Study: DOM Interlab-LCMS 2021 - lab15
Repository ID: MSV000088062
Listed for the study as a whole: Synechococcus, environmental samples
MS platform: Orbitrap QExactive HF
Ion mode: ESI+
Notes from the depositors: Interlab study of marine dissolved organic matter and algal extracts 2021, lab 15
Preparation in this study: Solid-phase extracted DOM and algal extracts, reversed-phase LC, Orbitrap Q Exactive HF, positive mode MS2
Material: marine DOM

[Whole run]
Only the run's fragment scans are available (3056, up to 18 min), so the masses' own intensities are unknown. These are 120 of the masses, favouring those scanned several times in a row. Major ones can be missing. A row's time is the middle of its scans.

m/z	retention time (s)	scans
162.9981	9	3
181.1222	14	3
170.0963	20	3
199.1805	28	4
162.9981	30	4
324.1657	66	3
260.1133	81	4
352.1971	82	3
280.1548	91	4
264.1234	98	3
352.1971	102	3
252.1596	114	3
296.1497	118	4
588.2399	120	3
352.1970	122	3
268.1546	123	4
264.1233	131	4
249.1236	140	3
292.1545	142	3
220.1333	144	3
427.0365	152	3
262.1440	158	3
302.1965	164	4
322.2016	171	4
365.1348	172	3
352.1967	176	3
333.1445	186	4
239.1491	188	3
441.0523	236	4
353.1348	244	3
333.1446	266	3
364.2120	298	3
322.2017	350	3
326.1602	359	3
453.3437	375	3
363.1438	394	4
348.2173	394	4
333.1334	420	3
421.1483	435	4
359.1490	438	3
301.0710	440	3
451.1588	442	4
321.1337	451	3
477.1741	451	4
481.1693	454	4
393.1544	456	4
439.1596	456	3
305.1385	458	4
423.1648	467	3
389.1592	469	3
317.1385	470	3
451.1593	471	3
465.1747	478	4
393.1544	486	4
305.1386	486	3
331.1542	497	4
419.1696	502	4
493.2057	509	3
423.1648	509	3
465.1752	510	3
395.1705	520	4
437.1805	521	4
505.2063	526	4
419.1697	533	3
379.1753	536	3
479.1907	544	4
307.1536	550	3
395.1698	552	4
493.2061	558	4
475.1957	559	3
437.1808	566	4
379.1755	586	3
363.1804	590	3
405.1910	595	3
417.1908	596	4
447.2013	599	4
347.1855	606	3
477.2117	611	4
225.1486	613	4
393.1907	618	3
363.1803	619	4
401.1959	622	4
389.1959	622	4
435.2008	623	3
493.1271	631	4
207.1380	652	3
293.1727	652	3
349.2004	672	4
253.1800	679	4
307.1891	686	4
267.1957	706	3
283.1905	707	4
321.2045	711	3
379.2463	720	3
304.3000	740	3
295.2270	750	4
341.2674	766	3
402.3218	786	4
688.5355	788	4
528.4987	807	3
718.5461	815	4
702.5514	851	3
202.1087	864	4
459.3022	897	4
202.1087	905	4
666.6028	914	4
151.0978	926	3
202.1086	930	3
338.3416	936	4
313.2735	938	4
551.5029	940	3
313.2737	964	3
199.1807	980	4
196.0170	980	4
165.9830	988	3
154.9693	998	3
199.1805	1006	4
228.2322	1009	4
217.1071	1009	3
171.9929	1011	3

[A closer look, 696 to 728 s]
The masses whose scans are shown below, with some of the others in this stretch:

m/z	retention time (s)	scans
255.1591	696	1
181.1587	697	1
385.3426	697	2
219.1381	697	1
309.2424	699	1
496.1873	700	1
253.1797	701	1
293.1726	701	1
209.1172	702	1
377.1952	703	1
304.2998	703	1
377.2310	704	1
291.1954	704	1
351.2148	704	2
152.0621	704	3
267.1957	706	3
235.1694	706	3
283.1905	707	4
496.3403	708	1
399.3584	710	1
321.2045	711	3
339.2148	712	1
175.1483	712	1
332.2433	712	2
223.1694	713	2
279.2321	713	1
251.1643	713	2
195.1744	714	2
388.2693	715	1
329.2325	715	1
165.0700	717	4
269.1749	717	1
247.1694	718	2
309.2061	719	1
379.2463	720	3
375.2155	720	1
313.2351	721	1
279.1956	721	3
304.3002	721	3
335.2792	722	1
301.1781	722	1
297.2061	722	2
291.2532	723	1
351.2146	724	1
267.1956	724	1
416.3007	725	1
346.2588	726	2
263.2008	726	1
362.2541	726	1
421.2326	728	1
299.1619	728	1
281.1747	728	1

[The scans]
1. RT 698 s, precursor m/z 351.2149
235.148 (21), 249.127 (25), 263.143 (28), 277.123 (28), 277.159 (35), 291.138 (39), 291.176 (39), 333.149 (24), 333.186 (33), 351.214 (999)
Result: Probably not a sample metabolite as such: calcium adduct ion, CaC18H35N2S+. Estimated probability 0.55.

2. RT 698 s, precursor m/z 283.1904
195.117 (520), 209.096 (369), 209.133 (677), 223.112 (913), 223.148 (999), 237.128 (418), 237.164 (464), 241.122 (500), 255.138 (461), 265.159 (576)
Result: Tentative composition C16H27O4+. This spectrum alone may not be enough to confirm it.

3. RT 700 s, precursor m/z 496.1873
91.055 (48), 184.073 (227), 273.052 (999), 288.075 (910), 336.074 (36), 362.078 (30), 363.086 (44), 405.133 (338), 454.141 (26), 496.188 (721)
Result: Candidate ion formulas, none certain: C29H26N3O5+, score 0.40. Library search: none.

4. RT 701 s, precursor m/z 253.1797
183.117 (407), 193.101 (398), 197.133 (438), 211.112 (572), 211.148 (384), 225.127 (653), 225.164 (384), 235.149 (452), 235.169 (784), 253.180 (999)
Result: Ion formula C15H25O3+; adduct and structure open.

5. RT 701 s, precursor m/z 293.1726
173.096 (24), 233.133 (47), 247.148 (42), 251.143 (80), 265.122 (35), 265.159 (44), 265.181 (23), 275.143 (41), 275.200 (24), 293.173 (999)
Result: Tentative composition C15H26NaO4+. This spectrum alone may not be enough to confirm it.

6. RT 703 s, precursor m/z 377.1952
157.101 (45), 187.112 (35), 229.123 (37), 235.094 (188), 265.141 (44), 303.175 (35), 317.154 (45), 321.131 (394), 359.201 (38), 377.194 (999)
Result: Tentative composition C19H30NaO6+. Estimated probability 0.68.
Peaks:
157.101 = C12H13+
187.112 = C13H15O+
235.094 = C11H16NaO4+
265.141 = C13H22NaO4+
321.131 = C15H22NaO6+ (C4H8 lost)
377.194 = C19H30NaO6+ precursor

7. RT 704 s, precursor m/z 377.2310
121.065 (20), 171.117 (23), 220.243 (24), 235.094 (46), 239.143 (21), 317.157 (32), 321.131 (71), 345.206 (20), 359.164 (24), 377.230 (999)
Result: Neutral losses: CH4O to 345.206. Small ions: 121.065 C8H9O+. No confident formula. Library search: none.

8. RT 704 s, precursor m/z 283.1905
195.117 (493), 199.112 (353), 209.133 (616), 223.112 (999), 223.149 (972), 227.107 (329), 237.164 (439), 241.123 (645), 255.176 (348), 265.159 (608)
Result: No confident formula. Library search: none.

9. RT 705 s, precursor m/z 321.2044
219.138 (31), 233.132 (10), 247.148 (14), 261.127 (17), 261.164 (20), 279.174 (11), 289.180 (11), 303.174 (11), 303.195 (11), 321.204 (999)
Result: Neutral losses: H2O to 303.195, CH4O to 289.180. No confident formula. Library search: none.

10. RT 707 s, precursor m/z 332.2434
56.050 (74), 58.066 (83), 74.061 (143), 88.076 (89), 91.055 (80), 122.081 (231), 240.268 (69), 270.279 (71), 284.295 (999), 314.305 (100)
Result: Tentative composition C17H34NO5+.

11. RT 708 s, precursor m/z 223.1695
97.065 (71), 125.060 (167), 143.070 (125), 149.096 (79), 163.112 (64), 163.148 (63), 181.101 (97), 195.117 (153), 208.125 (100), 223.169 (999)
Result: Tentative composition C14H23O2+. Estimated probability 0.75.
Peaks:
97.065 = C6H9O+
125.060 = C7H9O2+ (C7H14 lost)
149.096 = C10H13O+ (C4H10O lost)
163.112 = C11H15O+ (C3H8O lost)
163.148 = C12H19+ (C2H4O2 lost)
223.169 = C14H23O2+ precursor

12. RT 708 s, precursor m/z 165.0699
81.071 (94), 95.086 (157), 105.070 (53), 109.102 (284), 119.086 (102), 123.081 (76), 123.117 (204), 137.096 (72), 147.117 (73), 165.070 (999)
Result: Ion formula C13H9+; adduct and structure open. Possibly formed in the source.

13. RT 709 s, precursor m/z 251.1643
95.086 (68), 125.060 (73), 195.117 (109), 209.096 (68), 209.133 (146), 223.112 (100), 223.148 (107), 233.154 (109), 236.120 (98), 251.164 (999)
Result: Ion formula C15H23O3+; adduct and structure open. Estimated probability 0.99.
Peaks:
95.086 = C7H11+
125.060 = C7H9O2+
233.154 = C15H21O2+ (H2O lost)
251.164 = C15H23O3+ precursor

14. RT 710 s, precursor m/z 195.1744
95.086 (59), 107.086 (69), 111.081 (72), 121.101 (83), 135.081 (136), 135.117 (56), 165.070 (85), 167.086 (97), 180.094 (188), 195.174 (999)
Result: Ion formula C13H23O+; adduct and structure open.

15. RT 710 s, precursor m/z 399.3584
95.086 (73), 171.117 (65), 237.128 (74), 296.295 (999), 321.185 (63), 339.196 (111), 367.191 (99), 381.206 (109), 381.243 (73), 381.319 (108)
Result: Likely formula C23H46N2O3 ([M+H]+, ion C23H47N2O3+). Estimated probability 0.81.
Peaks:
95.086 = C7H11+
171.117 = C13H15+
296.295 = C19H38NO+
Ranked candidates for C23H46N2O3 [M+H]+:
pendecamaine, CCCCCCCCCCCCCCCC(=O)NCCC[N+](C)(C)CC(=O)[O-], p=50%
not listed, p=50%

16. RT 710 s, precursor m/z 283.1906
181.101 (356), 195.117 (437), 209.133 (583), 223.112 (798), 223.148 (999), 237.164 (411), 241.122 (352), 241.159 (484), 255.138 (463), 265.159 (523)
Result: Tentative composition C16H27O4+. This ion alone may not settle the call.

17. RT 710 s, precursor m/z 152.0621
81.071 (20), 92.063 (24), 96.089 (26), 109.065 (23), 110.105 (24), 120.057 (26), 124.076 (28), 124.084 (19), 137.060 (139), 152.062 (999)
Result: No confident formula. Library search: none.

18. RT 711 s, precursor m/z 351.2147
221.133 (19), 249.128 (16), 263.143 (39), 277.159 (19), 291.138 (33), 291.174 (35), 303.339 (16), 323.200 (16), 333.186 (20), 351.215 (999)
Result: Probably not a sample metabolite as such: calcium adduct ion, CaC18H35N2S+. Estimated probability 0.55.

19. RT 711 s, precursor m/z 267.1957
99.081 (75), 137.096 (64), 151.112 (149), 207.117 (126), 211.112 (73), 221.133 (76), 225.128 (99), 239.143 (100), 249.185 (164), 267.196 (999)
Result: Likely formula C16H26O3 ([M+H]+, ion C16H27O3+).

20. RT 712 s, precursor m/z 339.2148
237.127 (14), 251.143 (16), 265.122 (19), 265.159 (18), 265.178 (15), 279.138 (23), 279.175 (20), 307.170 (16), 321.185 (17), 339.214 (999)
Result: Probably not a sample metabolite as such: calcium adduct ion, CaC17H35N2S+. Estimated probability 0.52.

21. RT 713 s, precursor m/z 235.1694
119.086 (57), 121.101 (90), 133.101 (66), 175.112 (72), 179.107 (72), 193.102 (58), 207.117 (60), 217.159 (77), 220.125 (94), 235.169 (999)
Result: Ion formula C15H23O2+; adduct and structure open. Estimated probability 1.00.
Peaks:
119.086 = C9H11+
121.101 = C9H13+
133.101 = C10H13+
175.112 = C12H15O+ (C3H8O lost)
179.107 = C11H15O2+ (C4H8 lost)
217.159 = C15H21O+ (H2O lost)
235.169 = C15H23O2+ precursor

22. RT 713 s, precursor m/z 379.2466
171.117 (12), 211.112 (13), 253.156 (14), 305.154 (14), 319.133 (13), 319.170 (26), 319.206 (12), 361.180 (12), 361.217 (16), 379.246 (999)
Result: Tentative composition C20H36NaO5+. A better scan would help confirm this.

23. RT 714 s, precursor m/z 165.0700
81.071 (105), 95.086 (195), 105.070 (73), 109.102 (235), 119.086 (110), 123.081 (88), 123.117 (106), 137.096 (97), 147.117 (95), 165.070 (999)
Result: No confident formula. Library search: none.

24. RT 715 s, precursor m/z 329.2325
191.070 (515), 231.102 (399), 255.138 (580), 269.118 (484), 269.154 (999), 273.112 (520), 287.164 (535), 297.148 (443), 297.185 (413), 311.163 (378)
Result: No confident formula. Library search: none.

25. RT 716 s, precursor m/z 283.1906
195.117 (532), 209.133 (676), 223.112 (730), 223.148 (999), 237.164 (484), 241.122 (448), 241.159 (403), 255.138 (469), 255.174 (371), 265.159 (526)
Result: Tentative composition C16H27O4+. This ion alone may not settle the call.

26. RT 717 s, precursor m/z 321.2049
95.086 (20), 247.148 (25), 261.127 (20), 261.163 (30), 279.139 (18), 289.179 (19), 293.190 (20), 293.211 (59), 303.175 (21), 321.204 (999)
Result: Neutral losses: CO to 293.211, CH4O to 289.179. Small ions: 95.086 C7H11+. No confident formula. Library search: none.

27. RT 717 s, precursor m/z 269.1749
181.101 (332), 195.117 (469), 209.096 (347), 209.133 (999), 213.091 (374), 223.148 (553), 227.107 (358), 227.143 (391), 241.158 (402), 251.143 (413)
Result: Ion formula C15H25O4+; adduct and structure open. This ion alone may not settle the call.

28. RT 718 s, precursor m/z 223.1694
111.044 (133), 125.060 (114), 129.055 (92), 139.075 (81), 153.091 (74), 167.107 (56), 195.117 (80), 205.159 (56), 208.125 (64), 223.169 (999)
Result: Ion formula C14H23O2+; adduct and structure open. Estimated probability 1.00.
Peaks:
111.044 = C6H7O2+
125.060 = C7H9O2+ (C7H14 lost)
139.075 = C8H11O2+ (C6H12 lost)
153.091 = C9H13O2+ (C5H10 lost)
167.107 = C10H15O2+ (C4H8 lost)
205.159 = C14H21O+ (H2O lost)
223.169 = C14H23O2+ precursor

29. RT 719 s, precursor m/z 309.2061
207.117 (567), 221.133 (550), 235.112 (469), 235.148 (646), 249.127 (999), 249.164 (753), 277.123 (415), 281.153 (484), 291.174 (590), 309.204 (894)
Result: Tentative composition C18H29O4+. This ion alone may not settle the call.

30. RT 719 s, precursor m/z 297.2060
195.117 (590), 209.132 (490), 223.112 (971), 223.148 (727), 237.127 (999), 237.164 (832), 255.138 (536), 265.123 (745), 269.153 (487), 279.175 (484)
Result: Tentative composition C17H29O4+. This ion alone may not settle the call.

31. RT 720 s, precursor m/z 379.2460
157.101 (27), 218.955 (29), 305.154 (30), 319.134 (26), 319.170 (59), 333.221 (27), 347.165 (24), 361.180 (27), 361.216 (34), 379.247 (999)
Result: Tentative composition C20H36NaO5+. A better scan would help confirm this.

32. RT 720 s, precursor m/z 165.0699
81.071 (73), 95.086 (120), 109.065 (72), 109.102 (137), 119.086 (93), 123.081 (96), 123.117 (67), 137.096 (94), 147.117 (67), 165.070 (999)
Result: No confident formula. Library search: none.

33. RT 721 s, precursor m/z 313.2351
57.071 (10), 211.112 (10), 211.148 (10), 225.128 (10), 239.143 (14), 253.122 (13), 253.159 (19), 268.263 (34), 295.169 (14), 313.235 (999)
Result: Small ions: 57.071 C4H9+. No confident formula. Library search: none.

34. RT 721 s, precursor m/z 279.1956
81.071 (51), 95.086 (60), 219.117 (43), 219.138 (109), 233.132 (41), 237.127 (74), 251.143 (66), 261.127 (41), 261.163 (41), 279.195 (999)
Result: Ion formula C17H27O3+; adduct and structure open. A better scan would help confirm this.

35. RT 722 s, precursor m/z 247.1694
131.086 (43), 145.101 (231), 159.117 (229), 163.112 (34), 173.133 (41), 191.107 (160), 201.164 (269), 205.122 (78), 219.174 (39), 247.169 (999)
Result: Ion formula C16H23O2+; adduct and structure open. Estimated probability 1.00.
Peaks:
131.086 = C10H11+
145.101 = C11H13+
159.117 = C12H15+ (C4H8O2 lost)
163.112 = C11H15O+ (C5H8O lost)
173.133 = C13H17+ (C3H6O2 lost)
191.107 = C12H15O2+ (C4H8 lost)
201.164 = C15H21+ (CH2O2 lost)
205.122 = C13H17O2+ (C3H6 lost)
219.174 = C15H23O+ (CO lost)
247.169 = C16H23O2+ precursor

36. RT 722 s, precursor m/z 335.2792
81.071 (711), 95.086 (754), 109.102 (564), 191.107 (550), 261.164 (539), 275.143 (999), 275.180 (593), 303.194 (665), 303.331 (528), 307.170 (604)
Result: Tentative composition C18H39O5+. This spectrum alone may not be enough to confirm it.

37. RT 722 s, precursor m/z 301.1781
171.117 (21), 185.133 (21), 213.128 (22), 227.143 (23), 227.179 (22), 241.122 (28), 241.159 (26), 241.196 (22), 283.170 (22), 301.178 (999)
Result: Tentative composition C17H26NaO3+. This ion alone may not settle the call. Estimated probability 0.87.
Peaks:
171.117 = C13H15+
185.133 = C14H17+
213.128 = C15H17O+
227.143 = C16H19O+
227.179 = C17H23+
241.159 = C17H21O+
301.178 = C17H26NaO3+ precursor

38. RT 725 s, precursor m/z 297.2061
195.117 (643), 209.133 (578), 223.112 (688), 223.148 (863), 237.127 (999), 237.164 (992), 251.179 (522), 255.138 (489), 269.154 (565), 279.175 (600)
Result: Tentative composition C17H29O4+. This ion alone may not settle the call.

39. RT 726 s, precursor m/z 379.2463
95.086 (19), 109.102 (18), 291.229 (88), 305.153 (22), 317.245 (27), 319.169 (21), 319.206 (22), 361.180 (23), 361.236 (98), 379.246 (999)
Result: Tentative composition C20H36NaO5+. Estimated probability 0.66.
Peaks:
95.086 = C7H11+
109.102 = C8H13+
291.229 = C17H32NaO2+ (C3H4O3 lost)
317.245 = C19H34NaO2+ (CH2O3 lost)
361.236 = C20H34NaO4+ (H2O lost)
379.246 = C20H36NaO5+ precursor

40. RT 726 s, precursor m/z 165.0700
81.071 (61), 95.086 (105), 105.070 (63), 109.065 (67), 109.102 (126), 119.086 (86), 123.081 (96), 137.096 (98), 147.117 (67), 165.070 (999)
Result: No confident formula. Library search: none.

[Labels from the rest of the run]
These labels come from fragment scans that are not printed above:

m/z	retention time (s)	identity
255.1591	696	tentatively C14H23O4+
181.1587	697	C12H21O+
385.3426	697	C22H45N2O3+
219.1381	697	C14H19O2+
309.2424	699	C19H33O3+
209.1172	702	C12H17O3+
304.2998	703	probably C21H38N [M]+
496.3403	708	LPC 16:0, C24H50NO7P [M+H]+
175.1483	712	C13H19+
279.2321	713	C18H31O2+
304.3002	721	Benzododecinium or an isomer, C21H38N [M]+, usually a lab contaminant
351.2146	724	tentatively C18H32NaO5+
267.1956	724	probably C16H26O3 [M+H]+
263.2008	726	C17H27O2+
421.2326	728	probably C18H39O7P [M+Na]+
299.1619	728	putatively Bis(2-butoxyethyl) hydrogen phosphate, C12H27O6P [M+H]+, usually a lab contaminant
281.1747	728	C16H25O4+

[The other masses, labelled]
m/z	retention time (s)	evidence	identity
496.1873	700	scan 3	unknown
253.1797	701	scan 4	probably C15H25O3+
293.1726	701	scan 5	tentatively C15H26NaO4+
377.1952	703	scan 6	tentatively C19H30NaO6+
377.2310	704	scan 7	unknown
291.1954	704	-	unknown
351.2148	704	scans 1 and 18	probably a calcium adduct ion
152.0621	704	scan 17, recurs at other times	unknown (perhaps background, or a peak's tail)
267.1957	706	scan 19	probably C16H26O3 [M+H]+
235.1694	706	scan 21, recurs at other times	C15H23O2+ (perhaps background, or a peak's tail)
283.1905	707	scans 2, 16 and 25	tentatively C16H27O4+
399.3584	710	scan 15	probably C23H46N2O3 [M+H]+
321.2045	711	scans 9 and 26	unknown
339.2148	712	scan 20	probably a calcium adduct ion
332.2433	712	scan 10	tentatively C17H34NO5+
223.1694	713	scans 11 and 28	tentatively C14H23O2+
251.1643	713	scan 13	C15H23O3+
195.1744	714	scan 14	probably C13H23O+
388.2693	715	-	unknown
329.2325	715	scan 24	unknown
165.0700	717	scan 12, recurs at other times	probably C13H9+ (perhaps background, or a peak's tail)
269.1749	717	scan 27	probably C15H25O4+
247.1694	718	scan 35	C16H23O2+
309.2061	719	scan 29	tentatively C18H29O4+
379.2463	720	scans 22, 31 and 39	tentatively C20H36NaO5+
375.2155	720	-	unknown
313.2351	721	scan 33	unknown
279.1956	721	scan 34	probably C17H27O3+
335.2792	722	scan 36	tentatively C18H39O5+
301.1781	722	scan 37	tentatively C17H26NaO3+
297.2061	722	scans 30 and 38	tentatively C17H29O4+
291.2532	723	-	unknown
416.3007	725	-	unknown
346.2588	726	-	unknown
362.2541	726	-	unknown